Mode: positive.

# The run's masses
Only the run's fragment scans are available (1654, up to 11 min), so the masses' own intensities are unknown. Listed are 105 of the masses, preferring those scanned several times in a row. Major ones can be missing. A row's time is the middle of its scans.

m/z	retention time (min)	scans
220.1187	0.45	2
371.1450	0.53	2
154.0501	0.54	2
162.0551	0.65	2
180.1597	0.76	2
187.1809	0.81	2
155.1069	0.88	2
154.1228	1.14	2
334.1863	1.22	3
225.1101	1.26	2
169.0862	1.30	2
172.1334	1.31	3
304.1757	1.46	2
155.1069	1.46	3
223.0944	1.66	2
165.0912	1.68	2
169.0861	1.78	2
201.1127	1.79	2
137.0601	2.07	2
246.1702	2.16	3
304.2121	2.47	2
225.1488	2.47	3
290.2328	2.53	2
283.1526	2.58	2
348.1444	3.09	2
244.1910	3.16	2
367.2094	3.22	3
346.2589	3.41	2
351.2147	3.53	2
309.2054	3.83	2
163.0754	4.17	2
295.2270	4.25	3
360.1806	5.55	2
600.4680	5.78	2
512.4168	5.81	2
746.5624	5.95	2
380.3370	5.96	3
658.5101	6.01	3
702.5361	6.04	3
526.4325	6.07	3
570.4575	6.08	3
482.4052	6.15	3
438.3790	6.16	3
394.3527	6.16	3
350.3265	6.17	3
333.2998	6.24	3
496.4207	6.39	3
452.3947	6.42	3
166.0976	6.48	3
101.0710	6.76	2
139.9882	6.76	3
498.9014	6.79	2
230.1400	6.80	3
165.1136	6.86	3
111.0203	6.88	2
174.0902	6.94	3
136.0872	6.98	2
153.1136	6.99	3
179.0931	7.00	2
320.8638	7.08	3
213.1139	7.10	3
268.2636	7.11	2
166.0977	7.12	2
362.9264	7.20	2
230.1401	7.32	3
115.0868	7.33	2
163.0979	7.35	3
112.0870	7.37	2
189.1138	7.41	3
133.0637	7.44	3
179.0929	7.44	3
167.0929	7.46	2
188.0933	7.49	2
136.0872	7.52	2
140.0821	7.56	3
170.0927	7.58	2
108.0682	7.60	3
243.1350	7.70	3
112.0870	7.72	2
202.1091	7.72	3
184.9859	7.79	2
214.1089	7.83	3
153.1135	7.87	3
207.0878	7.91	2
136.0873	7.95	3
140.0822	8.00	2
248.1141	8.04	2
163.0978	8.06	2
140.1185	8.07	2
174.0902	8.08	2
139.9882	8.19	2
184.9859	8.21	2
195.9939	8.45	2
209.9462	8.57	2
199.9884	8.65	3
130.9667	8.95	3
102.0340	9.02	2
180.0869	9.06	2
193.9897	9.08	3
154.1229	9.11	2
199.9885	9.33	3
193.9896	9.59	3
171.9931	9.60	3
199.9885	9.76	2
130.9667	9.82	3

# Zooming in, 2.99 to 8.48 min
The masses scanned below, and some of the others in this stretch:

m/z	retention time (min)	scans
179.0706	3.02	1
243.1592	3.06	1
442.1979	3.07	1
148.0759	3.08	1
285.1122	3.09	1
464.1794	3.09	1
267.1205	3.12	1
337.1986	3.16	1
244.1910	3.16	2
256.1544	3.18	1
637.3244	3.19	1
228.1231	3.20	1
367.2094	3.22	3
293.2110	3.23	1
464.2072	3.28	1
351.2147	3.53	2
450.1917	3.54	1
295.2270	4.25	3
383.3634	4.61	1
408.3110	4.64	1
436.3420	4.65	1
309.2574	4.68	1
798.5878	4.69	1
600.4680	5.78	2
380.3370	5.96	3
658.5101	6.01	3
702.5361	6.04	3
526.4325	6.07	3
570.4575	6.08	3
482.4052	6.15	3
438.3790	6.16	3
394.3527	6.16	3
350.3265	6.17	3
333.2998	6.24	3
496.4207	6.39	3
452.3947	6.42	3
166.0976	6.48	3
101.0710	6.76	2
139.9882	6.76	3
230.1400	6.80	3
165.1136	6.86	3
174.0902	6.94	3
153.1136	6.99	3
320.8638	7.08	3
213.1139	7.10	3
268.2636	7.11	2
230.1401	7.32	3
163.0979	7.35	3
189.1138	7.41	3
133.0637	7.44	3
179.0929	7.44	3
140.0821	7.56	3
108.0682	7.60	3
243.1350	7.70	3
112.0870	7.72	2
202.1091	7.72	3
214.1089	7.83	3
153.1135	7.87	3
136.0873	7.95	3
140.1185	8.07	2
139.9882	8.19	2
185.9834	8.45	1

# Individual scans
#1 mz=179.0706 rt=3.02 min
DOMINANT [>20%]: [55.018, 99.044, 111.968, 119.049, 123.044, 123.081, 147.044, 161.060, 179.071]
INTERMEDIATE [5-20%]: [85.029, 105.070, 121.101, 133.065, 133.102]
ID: Composition C10H11O3+; not identified further.
Assigned peaks:
  55.018 C3H3O+
  85.029 C4H5O2+ (loss of C6H6O)
  99.044 C5H7O2+ (loss of C5H4O)
  105.070 C8H9+ (loss of C2H2O3)
  119.049 C8H7O+ (loss of C2H4O2)
  123.044 C7H7O2+ (loss of C3H4O)
  123.081 C8H11O+ (loss of C2O2)
  133.065 C9H9O+ (loss of CH2O2)
  147.044 C9H7O2+ (loss of CH4O)
  161.060 C10H9O2+ (loss of H2O)
  179.071 C10H11O3+ precursor

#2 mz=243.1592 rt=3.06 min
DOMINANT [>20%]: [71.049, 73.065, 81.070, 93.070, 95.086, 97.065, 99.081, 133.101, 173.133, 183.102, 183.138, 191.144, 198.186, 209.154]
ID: Mass differences fit C2H4O2 to 183.138. By mass alone: 99.081 C6H11O+, 97.065 C6H9O+, 95.086 C7H11+, 93.070 C7H9+, 81.070 C6H9+, 73.065 C4H9O+, 71.049 C4H7O+.

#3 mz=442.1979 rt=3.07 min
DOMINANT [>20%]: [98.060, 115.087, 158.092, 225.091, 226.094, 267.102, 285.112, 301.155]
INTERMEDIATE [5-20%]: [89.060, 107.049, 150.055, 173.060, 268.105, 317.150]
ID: Tentative composition C23H28N3O6+.
Assigned peaks:
  98.060 C5H8NO+
  107.049 C7H7O+
  115.087 C5H11N2O+
  150.055 C8H8NO2+
  158.092 C6H12N3O2+
  173.060 C11H9O2+
  225.091 C15H13O2+
  267.102 C17H15O3+
  285.112 C17H17O4+
  301.155 C17H21N2O3+
  317.150 C17H21N2O4+

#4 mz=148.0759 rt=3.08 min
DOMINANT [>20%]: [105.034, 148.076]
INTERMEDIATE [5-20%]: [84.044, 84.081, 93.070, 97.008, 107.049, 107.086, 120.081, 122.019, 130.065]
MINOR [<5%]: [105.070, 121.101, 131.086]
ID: Composition C9H10NO+; not identified further.
Assigned peaks:
  84.044 C4H6NO+ (loss of C5H4)
  93.070 C7H9+ (loss of C2HNO)
  105.034 C7H5O+ (loss of C2H5N)
  105.070 C8H9+ (loss of HNCO)
  107.049 C7H7O+ (loss of C2H3N)
  120.081 C8H10N+ (loss of CO)
  130.065 C9H8N+ (loss of H2O)
  148.076 C9H10NO+ precursor

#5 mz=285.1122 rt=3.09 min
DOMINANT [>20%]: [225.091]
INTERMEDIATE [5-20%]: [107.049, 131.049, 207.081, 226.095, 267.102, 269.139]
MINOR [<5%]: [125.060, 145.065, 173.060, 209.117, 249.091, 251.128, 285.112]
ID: Composition C17H17O4+; not identified further.
Assigned peaks:
  107.049 C7H7O+
  125.060 C7H9O2+
  131.049 C9H7O+
  207.081 C15H11O+ (loss of C2H6O3)
  225.091 C15H13O2+ (loss of C2H4O2)
  267.102 C17H15O3+ (loss of H2O)
  285.112 C17H17O4+ precursor

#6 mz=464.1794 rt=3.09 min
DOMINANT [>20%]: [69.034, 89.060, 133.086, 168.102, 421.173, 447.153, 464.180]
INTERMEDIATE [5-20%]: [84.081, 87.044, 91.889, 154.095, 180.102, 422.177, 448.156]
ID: Mass differences fit NH3 to 447.153, HNCO to 421.173. Formula candidates: C23H27N3NaO6+, score 0.68; C20H31KN3O7+, score 0.12. Top candidate: [M+Na]+ of C23H27N3O6. If C23H27N3NaO6+: peaks explained: 447.153 C23H24N2NaO6+, 421.173 C22H26N2NaO5+, 180.102 C10H14NO2+, 168.102 C9H14NO2+, 154.095 C5H13N3NaO+, 87.044 C4H7O2+, 84.081 C5H10N+, 69.034 C4H5O+.

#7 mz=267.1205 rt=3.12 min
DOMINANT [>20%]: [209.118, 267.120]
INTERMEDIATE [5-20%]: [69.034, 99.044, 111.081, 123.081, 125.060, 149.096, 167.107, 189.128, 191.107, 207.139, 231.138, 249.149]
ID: C12H20NaO5+; most likely C12H20O5 as [M+Na]+. No structure assigned.
Assigned peaks:
  69.034 C4H5O+
  99.044 C5H7O2+
  111.081 C7H11O+
  123.081 C8H11O+
  125.060 C7H9O2+
  149.096 C10H13O+
  167.107 C10H15O2+
  191.107 C12H15O2+
  209.118 C12H17O3+
  267.120 C12H20NaO5+ precursor

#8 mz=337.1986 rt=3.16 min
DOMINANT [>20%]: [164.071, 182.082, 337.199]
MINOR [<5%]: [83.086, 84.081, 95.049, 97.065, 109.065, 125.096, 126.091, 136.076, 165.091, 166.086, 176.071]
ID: Tentative composition C17H30NaO5+. This ion alone may not settle the call.

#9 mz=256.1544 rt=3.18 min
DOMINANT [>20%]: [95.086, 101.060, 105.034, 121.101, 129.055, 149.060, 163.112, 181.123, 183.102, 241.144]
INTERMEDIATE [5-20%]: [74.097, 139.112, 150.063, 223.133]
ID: C13H22NO4+; most likely C13H18O4 as [M+NH4]+. No structure assigned. Likely class: Benzene and substituted derivatives.
Candidates for C13H18O4 [M+NH4]+, with the chance of each:
  2-(2-ethoxyethoxy)ethyl benzoate, CCOCCOCCOC(=O)c1ccccc1, p=22%
  none of these, p=78%
Assigned peaks:
  95.086 C7H11+
  101.060 C5H9O2+
  105.034 C7H5O+
  121.101 C9H13+
  129.055 C6H9O3+
  139.112 C9H15O+
  163.112 C11H15O+ (loss of C2H7NO3)
  181.123 C11H17O2+ (loss of C2H5NO2)
  183.102 C10H15O3+ (loss of C3H7NO)

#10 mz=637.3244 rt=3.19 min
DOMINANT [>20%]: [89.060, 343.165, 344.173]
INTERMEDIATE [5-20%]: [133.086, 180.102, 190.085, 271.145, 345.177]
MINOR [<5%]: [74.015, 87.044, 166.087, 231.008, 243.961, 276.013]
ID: Tentative composition C34H45N4O8+. This ion alone may not settle the call.
Assigned peaks:
  87.044 C4H7O2+
  166.087 C9H12NO2+
  180.102 C10H14NO2+
  271.145 C16H19N2O2+
  343.165 C19H23N2O4+
  344.173 C19H24N2O4+•

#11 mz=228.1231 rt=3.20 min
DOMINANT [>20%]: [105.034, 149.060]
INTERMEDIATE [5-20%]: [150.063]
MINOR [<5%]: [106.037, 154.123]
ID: Likely 2-(2-Hydroxyethoxy)ethyl benzoate, O=C(OCCOCCO)c1ccccc1 (C11H14O4, [M+NH4]+). Likely class: Benzene and substituted derivatives.
Candidates for C11H14O4 [M+NH4]+, with the chance of each:
  2-(2-Hydroxyethoxy)ethyl benzoate, O=C(OCCOCCO)c1ccccc1, p=82%
  none of these, p=18%
Assigned peaks:
  105.034 C7H5O+ benzoyl
  149.060 C9H9O2+ (piece *CCOC(=O)c1ccccc1)

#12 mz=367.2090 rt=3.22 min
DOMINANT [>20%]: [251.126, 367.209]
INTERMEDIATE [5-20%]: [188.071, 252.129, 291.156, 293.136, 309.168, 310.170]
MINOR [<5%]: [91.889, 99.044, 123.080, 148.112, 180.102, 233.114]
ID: C18H32NaO6+; most likely C18H32O6 as [M+Na]+. No structure assigned.
Assigned peaks:
  123.080 C8H11O+
  233.114 C12H18NaO3+
  251.126 C12H20NaO4+
  291.156 C15H24NaO4+ (loss of C3H8O2)
  293.136 C14H22NaO5+ (loss of C4H10O)
  309.168 C15H26NaO5+ (loss of C3H6O)
  367.209 C18H32NaO6+ precursor

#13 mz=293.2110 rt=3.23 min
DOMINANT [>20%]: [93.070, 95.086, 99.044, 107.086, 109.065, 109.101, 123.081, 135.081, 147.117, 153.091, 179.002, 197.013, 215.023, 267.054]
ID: Tentative composition C18H29O3+.
Assigned peaks:
  93.070 C7H9+
  95.086 C7H11+
  99.044 C5H7O2+
  107.086 C8H11+
  109.065 C7H9O+
  109.101 C8H13+
  123.081 C8H11O+
  135.081 C9H11O+
  147.117 C11H15+
  153.091 C9H13O2+

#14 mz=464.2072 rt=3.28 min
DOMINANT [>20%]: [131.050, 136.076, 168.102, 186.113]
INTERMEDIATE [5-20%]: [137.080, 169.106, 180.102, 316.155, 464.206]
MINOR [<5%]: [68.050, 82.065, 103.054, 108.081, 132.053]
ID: Formula candidates: C27H30NO6+, score 0.79. If C27H30NO6+: peaks explained: 316.155 C18H22NO4+, 186.113 C9H16NO3+, 180.102 C10H14NO2+, 168.102 C9H14NO2+, 136.076 C8H10NO+, 131.050 C9H7O+, 108.081 C7H10N+, 103.054 C8H7+, 68.050 C4H6N+.

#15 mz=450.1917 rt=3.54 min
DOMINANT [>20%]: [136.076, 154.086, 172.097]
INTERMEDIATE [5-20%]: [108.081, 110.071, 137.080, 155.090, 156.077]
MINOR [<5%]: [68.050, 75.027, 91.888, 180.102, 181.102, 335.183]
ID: By mass alone: 172.097 C8H14NO3+, 156.077 C6H10N3O2+, 154.086 C8H12NO2+, 136.076 C8H10NO+, 110.071 C5H8N3+, 108.081 C7H10N+. Formula candidates: C18H32N3O8S+, score 0.15.

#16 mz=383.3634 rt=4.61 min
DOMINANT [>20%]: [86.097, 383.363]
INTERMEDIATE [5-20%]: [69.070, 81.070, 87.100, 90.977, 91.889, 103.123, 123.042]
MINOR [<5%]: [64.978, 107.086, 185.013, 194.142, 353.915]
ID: By mass alone: 107.086 C8H11+, 103.123 C5H15N2+, 86.097 C5H12N+, 81.070 C6H9+, 69.070 C5H9+. Formula candidates: C23H47N2O2+, score 0.31. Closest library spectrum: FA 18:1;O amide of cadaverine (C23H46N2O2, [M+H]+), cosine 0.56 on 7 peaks; too weak to name it.

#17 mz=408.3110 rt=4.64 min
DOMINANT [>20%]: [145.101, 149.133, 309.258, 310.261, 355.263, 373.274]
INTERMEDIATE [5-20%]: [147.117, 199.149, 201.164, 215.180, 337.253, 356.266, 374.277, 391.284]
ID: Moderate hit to 12-Ketolithocholic acid, O=C1CC2C(CCC3CC(O)CCC32C)C2CCC(C(C)CCC(=O)O)C12C; C24H38O4 as [M+NH4]+. The formula is firmer than the structure. Class: Steroids and steroid derivatives.
Assigned peaks:
  145.101 C11H13+
  147.117 C11H15+
  149.133 C11H17+
  199.149 C15H19+
  201.164 C15H21+
  215.180 C16H23+
  309.258 C23H33+
  337.253 C24H33O+
  355.263 C24H35O2+ (loss of 2 H2O + NH3)
  373.274 C24H37O3+ (loss of H2O + NH3)
  391.284 C24H39O4+ (loss of NH3)

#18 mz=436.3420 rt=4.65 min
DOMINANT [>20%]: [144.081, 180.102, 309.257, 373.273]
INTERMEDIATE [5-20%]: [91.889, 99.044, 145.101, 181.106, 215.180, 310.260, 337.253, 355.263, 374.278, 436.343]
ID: Tentative composition C26H46NO4+.
Assigned peaks:
  99.044 C5H7O2+
  145.101 C11H13+
  180.102 C10H14NO2+
  215.180 C16H23+
  309.257 C23H33+
  337.253 C24H33O+
  355.263 C24H35O2+
  373.273 C24H37O3+
  436.343 C26H46NO4+ precursor

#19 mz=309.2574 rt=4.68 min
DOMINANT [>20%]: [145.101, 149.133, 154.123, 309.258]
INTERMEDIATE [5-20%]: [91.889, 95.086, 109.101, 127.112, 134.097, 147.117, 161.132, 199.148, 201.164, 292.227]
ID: Tentative composition C23H33+. This scan alone may not settle the call.
Assigned peaks:
  95.086 C7H11+
  109.101 C8H13+
  145.101 C11H13+
  147.117 C11H15+
  149.133 C11H17+
  161.132 C12H17+
  199.148 C15H19+
  201.164 C15H21+
  309.258 C23H33+ precursor

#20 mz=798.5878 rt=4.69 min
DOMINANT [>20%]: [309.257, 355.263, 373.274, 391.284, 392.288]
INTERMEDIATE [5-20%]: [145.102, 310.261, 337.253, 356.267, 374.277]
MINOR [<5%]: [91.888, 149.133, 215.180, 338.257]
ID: Elutes with scan 17, and together they fit one molecule, C24H38O4, as [M+NH4]+ there and [2M+NH4]+ here. [2M+NH4]+ of C24H38O4; a weak lead is 12-Ketolithocholic acid, CC(CCC(=O)O)C1CCC2C3CCC4CC(O)CCC4(C)C3CC(=O)C12C or something close to it. Likely class: Steroids and steroid derivatives. This ion alone may not settle the call.
Assigned peaks:
  145.102 C11H13+
  215.180 C16H23+
  309.257 C23H33+
  337.253 C24H33O+
  355.263 C24H35O2+
  373.274 C24H37O3+
  391.284 C24H39O4+

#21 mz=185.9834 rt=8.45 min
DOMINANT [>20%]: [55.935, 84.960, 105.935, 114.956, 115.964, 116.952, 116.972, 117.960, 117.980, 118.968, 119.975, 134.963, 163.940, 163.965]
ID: Reads as inorganic or metal-containing ion.

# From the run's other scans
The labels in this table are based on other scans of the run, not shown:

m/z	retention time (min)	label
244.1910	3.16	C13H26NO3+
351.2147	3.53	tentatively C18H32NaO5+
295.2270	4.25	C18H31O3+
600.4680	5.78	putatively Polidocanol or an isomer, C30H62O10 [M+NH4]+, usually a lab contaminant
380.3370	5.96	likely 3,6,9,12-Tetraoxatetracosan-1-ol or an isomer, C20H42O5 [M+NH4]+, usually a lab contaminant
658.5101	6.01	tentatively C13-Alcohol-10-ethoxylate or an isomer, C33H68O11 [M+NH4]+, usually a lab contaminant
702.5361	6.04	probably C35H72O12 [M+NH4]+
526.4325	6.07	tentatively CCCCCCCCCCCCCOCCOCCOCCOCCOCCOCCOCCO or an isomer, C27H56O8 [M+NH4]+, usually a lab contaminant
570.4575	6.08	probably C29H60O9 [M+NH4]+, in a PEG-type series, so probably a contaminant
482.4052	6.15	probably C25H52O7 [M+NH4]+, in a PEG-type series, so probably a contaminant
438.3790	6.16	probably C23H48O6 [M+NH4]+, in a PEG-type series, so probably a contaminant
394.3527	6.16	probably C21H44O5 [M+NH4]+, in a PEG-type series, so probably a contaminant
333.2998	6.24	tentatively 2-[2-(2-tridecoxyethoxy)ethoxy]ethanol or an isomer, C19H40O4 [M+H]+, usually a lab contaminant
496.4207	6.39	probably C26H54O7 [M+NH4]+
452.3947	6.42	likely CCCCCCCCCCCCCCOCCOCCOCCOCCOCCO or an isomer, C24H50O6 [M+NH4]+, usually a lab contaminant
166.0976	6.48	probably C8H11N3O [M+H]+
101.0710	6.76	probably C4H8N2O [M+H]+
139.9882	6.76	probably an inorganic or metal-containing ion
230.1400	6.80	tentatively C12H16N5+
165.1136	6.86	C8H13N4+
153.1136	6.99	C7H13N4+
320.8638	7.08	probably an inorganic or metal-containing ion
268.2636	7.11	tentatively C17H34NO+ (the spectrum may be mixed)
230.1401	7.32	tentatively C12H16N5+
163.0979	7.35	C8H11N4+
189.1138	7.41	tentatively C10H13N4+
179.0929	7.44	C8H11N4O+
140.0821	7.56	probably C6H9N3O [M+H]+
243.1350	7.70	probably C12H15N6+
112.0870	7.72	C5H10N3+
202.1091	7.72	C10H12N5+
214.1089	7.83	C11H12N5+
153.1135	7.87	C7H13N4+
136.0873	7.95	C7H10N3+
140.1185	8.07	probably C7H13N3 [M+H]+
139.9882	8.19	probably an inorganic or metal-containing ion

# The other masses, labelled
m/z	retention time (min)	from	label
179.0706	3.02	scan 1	C10H11O3+
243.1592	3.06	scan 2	not assigned
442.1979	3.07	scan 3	tentatively C23H28N3O6+
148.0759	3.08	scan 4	C9H10NO+
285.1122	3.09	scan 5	C17H17O4+
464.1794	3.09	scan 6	not assigned
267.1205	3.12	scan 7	probably C12H20O5 [M+Na]+
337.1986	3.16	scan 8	tentatively C17H30NaO5+
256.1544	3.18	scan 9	probably C13H18O4 [M+NH4]+
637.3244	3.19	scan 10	tentatively C34H45N4O8+
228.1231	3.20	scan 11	likely 2-(2-Hydroxyethoxy)ethyl benzoate, C11H14O4 [M+NH4]+, usually a lab contaminant
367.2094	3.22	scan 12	probably C18H32O6 [M+Na]+
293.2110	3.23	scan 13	tentatively C18H29O3+
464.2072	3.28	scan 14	not assigned
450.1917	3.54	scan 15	not assigned
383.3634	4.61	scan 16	not assigned
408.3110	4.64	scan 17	tentatively 12-Ketolithocholic acid or an isomer, C24H38O4 [M+NH4]+
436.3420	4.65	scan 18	tentatively C26H46NO4+
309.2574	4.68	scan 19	tentatively C23H33+
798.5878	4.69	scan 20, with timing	probably [2M+NH4]+ of the molecule that gives 408.3110 (tentatively 12-Ketolithocholic acid or an isomer)
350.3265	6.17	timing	probably [M+NH4]+ of the molecule that gives 333.2998 (tentatively 2-[2-(2-tridecoxyethoxy)ethoxy]ethanol or an isomer), usually a lab contaminant
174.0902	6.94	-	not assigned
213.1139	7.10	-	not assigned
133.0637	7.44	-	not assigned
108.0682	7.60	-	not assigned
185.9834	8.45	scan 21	probably an inorganic or metal-containing ion

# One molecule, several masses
- At 4.64 min, 2 masses probably come from one molecule, tentatively 12-Ketolithocholic acid or an isomer (C24H38O4): 408.3110 [M+NH4]+ and 798.5878 [2M+NH4]+.
- At 6.24 min, 2 masses probably come from one molecule, tentatively 2-[2-(2-tridecoxyethoxy)ethoxy]ethanol or an isomer (C19H40O4), usually a lab contaminant: 333.2998 [M+H]+ and 350.3265 [M+NH4]+.